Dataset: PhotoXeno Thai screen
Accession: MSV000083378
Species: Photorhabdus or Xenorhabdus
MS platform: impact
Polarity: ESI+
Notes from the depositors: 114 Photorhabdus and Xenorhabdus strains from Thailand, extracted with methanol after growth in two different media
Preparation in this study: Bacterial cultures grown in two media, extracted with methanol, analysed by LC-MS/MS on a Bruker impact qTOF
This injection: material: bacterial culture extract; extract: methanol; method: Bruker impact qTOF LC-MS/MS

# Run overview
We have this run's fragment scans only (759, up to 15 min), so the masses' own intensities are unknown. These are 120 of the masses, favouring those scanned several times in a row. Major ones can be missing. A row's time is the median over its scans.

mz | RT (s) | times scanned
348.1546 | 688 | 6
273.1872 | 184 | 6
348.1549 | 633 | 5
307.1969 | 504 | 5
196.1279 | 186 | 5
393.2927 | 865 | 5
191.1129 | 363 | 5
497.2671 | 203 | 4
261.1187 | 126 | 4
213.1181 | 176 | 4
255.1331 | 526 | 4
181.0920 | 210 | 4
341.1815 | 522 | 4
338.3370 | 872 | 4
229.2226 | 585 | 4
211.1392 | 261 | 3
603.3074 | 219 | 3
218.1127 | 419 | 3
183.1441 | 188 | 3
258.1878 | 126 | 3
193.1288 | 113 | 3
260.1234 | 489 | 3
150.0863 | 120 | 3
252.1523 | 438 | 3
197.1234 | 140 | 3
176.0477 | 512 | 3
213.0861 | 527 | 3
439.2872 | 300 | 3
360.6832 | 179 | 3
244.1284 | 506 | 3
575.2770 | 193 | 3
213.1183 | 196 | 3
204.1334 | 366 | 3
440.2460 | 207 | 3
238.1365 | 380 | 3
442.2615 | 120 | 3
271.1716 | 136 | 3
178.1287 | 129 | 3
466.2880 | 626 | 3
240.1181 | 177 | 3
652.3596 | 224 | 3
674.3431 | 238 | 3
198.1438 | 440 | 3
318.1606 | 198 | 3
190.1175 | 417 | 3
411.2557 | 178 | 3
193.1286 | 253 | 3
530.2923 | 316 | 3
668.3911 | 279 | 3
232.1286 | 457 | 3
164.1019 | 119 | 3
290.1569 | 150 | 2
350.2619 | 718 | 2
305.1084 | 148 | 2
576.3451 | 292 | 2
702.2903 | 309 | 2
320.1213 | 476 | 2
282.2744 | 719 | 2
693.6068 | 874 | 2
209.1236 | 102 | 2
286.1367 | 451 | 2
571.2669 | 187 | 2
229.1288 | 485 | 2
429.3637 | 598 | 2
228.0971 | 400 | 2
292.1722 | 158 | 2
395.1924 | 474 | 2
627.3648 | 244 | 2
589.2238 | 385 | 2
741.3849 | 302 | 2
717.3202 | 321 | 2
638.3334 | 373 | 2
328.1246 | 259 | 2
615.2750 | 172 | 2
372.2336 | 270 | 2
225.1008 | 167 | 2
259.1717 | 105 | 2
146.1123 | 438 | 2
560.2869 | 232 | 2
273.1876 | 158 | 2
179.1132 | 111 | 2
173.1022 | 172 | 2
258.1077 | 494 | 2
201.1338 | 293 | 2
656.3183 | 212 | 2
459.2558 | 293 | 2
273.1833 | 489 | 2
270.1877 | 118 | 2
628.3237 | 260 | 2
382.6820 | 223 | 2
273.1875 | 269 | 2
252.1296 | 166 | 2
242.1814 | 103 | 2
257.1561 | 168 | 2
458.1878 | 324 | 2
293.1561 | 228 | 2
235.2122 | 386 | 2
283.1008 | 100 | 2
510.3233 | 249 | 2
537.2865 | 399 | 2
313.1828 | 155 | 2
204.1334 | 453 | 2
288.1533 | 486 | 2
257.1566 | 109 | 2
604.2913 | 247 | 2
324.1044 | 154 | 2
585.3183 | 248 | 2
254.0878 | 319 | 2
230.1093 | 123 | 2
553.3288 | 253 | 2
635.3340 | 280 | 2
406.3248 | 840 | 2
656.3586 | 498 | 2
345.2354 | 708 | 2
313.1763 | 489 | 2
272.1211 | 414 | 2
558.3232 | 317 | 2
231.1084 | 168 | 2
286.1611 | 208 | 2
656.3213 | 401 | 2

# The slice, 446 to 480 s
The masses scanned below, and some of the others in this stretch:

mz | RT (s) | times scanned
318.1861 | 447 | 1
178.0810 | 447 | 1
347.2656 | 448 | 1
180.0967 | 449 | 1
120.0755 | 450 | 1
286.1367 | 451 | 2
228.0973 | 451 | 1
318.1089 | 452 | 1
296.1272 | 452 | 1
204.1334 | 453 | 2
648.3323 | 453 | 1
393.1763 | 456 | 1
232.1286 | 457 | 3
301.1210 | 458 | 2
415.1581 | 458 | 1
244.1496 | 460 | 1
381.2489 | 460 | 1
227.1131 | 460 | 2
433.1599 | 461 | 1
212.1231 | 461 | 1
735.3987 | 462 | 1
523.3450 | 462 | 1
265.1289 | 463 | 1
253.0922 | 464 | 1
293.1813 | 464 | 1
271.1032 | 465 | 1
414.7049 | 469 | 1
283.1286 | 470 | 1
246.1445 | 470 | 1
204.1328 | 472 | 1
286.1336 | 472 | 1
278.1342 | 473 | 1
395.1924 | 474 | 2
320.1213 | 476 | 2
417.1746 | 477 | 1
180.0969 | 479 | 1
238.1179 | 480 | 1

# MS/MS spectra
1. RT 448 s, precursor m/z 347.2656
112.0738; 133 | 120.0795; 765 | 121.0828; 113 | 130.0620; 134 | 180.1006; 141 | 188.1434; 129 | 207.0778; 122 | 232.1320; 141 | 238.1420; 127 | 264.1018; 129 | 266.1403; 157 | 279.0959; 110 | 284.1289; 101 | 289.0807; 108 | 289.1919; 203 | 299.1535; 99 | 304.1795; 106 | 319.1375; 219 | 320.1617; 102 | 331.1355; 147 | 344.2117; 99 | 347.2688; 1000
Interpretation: Ranked ion formulas (unconfirmed): C21H35N2O2+, score 0.11.

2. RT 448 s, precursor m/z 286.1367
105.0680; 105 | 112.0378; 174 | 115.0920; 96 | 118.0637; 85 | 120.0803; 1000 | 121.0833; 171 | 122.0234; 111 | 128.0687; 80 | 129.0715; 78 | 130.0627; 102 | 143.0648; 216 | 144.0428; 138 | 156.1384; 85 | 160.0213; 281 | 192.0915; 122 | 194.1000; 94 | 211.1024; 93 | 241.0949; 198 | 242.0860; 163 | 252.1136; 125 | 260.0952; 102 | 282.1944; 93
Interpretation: Ranked ion formulas (unconfirmed): C12H20N3O5+, score 0.10.

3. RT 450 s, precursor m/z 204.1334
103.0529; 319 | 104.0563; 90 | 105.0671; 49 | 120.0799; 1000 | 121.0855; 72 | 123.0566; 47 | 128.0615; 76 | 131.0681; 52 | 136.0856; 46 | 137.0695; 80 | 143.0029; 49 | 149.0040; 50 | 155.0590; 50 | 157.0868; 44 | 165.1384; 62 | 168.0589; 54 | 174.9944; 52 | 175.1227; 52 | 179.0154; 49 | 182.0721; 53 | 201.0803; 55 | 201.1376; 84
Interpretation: Ranked ion formulas (unconfirmed): C8H18N3O3+, score 0.12.

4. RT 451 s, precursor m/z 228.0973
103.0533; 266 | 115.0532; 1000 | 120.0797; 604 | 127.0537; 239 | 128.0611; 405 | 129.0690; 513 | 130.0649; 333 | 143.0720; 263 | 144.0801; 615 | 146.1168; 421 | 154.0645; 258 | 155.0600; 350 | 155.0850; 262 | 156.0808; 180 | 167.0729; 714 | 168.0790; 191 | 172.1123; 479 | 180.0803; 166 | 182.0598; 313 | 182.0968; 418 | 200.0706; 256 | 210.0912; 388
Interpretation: Ion C14H14NO2+, likely [M+H]+ of C14H13NO2; structure open. Confidence 0.78.
Peak formulas, by exact mass:
103.0533 C8H7+
115.0532 C9H7+
127.0537 C10H7+
129.0690 C10H9+ (loss of C4H5NO2)
130.0649 C9H8N+ (loss of C5H6O2)
144.0801 C10H10N+ (loss of C4H4O2)
154.0645 C11H8N+ (loss of C3H6O2)
155.0850 C12H11+ (loss of C2H3NO2)
156.0808 C11H10N+ (loss of C3H4O2)
172.1123 C12H14N+ (loss of C2O2)
180.0803 C13H10N+ (loss of CH4O2)
182.0598 C12H8NO+ (loss of C2H6O)
182.0968 C13H12N+ (loss of CH2O2)
200.0706 C12H10NO2+ (loss of C2H4)
210.0912 C14H12NO+ (loss of H2O)

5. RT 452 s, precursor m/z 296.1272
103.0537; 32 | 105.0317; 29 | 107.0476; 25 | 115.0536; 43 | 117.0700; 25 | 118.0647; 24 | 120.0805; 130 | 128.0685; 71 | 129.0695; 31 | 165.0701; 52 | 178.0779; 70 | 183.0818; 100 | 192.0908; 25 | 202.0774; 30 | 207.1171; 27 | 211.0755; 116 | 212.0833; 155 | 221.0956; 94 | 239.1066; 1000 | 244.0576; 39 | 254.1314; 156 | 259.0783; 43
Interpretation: Ranked ion formulas (unconfirmed): C18H18NO3+, score 0.78; C15H22NO3S+, score 0.10. The first would be C18H17NO3 as [M+H]+. If C18H18NO3+: assigned ions: 239.1066 C16H15O2+, 221.0956 C16H13O+, 211.0755 C14H11O2+, 165.0701 C13H9+, 128.0685 C6H10NO2+, 115.0536 C9H7+.

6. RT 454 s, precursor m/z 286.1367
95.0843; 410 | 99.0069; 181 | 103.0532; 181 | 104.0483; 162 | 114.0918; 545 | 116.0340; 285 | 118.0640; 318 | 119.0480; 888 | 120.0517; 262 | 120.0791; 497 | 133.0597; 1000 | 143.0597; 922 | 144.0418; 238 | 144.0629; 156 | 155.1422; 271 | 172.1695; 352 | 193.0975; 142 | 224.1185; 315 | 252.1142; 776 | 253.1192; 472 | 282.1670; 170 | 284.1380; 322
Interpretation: Ranked ion formulas (unconfirmed): C12H20N3O5+, score 0.10.

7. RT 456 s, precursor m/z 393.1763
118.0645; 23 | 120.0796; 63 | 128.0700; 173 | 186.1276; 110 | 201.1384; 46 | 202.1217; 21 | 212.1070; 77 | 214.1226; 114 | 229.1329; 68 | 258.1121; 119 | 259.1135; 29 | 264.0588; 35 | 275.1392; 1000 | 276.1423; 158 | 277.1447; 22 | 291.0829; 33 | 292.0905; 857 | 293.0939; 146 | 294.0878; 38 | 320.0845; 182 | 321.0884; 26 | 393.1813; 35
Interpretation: Ranked ion formulas (unconfirmed): C18H25N4O6+, score 0.13.

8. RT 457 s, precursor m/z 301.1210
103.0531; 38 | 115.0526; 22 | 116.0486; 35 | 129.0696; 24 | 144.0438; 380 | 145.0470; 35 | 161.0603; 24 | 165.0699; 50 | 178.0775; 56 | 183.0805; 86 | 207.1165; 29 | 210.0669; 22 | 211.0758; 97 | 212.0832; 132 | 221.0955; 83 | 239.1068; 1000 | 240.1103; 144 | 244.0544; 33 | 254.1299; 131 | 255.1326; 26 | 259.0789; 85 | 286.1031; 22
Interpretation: Likely calcium adduct ion: CaC12H23NO5+. Confidence 0.69.

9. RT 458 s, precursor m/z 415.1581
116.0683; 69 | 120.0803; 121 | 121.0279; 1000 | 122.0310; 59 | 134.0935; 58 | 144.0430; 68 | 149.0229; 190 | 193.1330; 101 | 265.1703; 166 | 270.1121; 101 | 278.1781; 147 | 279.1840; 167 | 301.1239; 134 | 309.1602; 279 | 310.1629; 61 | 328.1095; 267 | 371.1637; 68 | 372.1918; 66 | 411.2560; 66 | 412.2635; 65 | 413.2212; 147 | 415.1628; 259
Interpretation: Ranked ion formulas (unconfirmed): C20H23N4O6+, score 0.10. Low-mass fragments fit 116.0683 C5H10NO2+.

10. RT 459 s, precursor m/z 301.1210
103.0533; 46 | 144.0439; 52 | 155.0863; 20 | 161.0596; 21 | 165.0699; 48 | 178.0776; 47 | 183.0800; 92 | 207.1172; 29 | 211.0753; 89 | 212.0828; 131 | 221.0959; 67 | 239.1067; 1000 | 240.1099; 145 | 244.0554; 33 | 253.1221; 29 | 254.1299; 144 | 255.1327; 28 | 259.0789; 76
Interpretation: Likely calcium adduct ion: CaC12H23NO5+. Confidence 0.69.

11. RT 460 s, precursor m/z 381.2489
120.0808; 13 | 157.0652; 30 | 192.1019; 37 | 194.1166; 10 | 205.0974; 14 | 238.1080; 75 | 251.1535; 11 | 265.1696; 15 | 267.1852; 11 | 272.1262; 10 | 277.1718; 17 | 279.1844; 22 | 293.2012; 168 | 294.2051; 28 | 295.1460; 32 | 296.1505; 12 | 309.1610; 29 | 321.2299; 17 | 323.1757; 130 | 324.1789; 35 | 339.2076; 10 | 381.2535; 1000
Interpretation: Best ion formula, uncertain: C24H33N2O2+. Confidence 0.65.
Peak formulas, by exact mass:
157.0652 C11H9O+
192.1019 C11H14NO2+
194.1166 C11H16NO2+
205.0974 C11H13N2O2+
251.1535 C17H19N2+
265.1696 C18H21N2+
267.1852 C18H23N2+
279.1844 C19H23N2+
293.2012 C20H25N2+ (loss of C4H8O2)
309.1610 C19H21N2O2+ (loss of C5H12)
321.2299 C22H29N2+ (loss of C2H4O2)
323.1757 C20H23N2O2+ (loss of C4H10)
339.2076 C21H27N2O2+ (loss of C3H6)
381.2535 precursor

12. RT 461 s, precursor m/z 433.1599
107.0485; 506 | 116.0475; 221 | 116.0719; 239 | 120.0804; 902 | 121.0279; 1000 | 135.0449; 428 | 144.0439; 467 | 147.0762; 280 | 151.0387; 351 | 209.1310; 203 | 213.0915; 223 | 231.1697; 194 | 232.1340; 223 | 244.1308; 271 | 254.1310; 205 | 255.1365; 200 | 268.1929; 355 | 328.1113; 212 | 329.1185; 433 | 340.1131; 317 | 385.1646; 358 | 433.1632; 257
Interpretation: Not annotated.

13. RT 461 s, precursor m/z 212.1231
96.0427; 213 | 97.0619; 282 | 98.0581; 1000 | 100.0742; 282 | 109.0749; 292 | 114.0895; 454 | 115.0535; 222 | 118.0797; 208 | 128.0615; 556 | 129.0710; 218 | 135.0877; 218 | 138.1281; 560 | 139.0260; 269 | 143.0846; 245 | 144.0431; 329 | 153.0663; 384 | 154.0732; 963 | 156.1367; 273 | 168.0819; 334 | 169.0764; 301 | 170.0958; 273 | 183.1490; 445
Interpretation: Low-mass fragments fit 138.1281 C9H16N+.

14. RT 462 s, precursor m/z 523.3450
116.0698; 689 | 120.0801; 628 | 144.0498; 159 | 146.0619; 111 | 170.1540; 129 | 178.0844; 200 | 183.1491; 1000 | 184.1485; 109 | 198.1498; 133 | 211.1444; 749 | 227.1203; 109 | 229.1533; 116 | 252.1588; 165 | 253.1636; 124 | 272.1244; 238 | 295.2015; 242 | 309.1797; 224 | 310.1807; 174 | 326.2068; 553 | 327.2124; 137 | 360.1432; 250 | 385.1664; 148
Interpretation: Best ion formula, uncertain: C25H48N4NaO6+. This ion alone may not settle the call. Confidence 0.65.
Peak formulas, by exact mass:
116.0698 C5H10NO2+
170.1540 C10H20NO+
183.1491 C10H19N2O+
198.1498 C11H20NO2+
227.1203 C7H19N2O6+
252.1588 C14H22NO3+
295.2015 C16H27N2O3+

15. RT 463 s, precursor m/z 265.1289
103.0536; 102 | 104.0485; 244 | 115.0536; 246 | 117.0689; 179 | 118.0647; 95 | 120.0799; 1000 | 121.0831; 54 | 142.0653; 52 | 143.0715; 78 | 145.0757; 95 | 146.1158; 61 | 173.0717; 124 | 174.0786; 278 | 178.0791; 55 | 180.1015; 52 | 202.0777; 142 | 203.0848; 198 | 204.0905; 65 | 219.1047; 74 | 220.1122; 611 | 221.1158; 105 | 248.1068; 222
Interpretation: Ion C17H17N2O+, likely [M+H]+ of C17H16N2O; structure open. Confidence 0.95.
Peak formulas, by exact mass:
103.0536 C8H7+
104.0485 C7H6N+
115.0536 C9H7+
117.0689 C9H9+
118.0647 C8H8N+
142.0653 C10H8N+
145.0757 C9H9N2+
173.0717 C10H9N2O+ (loss of C7H8)
203.0848 C16H11+ (loss of CH6N2O)
220.1122 C16H14N+ (loss of CH3NO)
248.1068 C17H14NO+ (loss of NH3)

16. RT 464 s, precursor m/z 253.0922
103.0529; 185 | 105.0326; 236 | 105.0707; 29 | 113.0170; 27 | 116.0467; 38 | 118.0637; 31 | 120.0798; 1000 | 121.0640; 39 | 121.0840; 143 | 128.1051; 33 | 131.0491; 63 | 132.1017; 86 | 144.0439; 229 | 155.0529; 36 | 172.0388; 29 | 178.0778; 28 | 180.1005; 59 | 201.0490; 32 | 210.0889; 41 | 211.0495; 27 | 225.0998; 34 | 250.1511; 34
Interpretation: Ranked ion formulas (unconfirmed): C10H13N4O4+, score 0.55. The first would be C10H12N4O4 as [M+H]+. If C10H13N4O4+: assigned product ions: 144.0439 C9H6NO+, 105.0326 C7H5O+, 103.0529 C8H7+.

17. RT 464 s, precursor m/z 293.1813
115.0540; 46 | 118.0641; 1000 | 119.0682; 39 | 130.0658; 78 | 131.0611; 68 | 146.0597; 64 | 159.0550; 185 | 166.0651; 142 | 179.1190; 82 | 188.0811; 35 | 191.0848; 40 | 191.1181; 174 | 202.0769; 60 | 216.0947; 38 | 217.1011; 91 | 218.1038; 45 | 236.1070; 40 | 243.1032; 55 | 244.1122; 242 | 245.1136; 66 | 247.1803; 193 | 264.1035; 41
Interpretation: Ranked ion formulas (unconfirmed): C16H25N2O3+, score 0.12.

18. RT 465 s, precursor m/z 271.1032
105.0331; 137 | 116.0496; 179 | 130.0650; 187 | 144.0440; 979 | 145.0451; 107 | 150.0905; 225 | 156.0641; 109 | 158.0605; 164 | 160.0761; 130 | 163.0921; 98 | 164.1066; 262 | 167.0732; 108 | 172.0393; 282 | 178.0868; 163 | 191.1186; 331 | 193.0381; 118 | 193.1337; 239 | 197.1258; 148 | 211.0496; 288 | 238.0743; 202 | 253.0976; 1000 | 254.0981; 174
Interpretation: Ranked ion formulas (unconfirmed): C15H15N2O3+, score 0.10.

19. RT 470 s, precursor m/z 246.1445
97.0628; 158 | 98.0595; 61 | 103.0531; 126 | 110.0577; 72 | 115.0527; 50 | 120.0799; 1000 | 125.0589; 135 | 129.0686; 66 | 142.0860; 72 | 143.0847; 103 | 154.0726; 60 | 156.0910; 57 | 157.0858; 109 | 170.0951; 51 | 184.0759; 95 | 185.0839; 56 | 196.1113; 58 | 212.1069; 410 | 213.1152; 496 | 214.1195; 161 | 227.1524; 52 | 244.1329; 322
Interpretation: Ranked ion formulas (unconfirmed): C15H20NO2+, score 0.39.

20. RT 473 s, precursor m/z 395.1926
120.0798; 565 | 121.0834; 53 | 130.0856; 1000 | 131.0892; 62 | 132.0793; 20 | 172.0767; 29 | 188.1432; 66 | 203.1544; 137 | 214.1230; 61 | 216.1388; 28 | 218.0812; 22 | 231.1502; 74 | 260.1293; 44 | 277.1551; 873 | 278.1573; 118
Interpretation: Best ion formula, uncertain: C23H27N2O4+. Confidence 0.51.
Peak formulas, by exact mass:
130.0856 C6H12NO2+
188.1432 C13H18N+
203.1544 C13H19N2+
214.1230 C14H16NO+
231.1502 C14H19N2O+

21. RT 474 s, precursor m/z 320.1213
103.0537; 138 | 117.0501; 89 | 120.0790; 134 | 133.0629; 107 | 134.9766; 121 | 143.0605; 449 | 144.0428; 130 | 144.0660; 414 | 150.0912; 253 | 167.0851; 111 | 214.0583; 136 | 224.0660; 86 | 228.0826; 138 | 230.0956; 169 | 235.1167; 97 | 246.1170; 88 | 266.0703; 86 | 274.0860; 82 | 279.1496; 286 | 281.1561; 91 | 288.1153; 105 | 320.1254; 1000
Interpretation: Not annotated.

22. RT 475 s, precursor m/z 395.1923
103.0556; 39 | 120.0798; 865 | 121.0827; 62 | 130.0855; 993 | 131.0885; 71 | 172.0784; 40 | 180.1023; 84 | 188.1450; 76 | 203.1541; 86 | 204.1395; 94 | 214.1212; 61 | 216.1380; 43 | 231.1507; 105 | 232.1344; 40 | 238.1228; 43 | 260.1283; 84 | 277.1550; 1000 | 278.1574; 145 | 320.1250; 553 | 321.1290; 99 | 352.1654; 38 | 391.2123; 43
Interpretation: Best ion formula, uncertain: C23H27N2O4+. Confidence 0.51.
Peak formulas, by exact mass:
130.0855 C6H12NO2+
180.1023 C10H14NO2+
203.1541 C13H19N2+
204.1395 C13H18NO+
214.1212 C14H16NO+
216.1380 C14H18NO+
232.1344 C14H18NO2+
238.1228 C16H16NO+
260.1283 C15H18NO3+
320.1250 C20H18NO3+ (loss of C3H9NO)

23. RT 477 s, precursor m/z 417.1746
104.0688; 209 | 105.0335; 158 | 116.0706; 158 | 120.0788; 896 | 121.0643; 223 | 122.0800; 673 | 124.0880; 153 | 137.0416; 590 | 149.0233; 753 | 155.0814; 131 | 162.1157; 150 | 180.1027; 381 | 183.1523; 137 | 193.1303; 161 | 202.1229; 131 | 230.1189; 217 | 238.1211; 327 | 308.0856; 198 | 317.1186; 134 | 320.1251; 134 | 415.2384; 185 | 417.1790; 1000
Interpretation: Ranked ion formulas (unconfirmed): C20H25N4O6+, score 0.13. Low-mass fragments fit 122.0800 C4H12NO3+, 116.0706 C5H10NO2+, 104.0688 C4H10NO2+.

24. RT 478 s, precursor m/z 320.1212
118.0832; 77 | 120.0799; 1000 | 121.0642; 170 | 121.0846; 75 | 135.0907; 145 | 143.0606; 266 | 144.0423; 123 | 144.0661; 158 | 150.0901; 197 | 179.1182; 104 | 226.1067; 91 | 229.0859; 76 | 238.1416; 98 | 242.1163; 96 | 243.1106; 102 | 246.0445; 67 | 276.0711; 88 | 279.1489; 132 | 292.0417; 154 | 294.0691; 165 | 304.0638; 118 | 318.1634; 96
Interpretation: Ranked ion formulas (unconfirmed): C15H18N3O5+, score 0.18.

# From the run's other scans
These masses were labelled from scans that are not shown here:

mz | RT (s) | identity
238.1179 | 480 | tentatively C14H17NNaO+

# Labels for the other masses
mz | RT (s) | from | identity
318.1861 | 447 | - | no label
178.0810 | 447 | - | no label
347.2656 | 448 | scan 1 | no label
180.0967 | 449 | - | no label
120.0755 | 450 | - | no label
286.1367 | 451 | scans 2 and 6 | no label
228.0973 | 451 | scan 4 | probably C14H13NO2 [M+H]+
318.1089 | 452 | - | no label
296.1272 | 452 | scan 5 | no label
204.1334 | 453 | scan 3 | no label
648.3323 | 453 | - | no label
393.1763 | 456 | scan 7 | no label
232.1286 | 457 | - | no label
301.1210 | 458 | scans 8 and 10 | probably a calcium adduct ion
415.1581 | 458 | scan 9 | no label
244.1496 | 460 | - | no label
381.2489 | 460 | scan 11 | tentatively C24H33N2O2+
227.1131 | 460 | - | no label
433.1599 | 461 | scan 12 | no label
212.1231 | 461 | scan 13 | no label
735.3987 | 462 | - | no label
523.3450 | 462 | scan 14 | tentatively C25H48N4NaO6+
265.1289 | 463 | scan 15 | probably C17H16N2O [M+H]+
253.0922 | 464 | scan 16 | no label
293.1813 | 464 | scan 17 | no label
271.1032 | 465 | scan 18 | no label
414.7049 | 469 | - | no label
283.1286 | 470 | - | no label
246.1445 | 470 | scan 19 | no label
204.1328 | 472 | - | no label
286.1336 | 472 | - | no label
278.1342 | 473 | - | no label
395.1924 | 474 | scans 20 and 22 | tentatively C23H27N2O4+
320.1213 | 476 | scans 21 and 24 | no label
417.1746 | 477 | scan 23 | no label
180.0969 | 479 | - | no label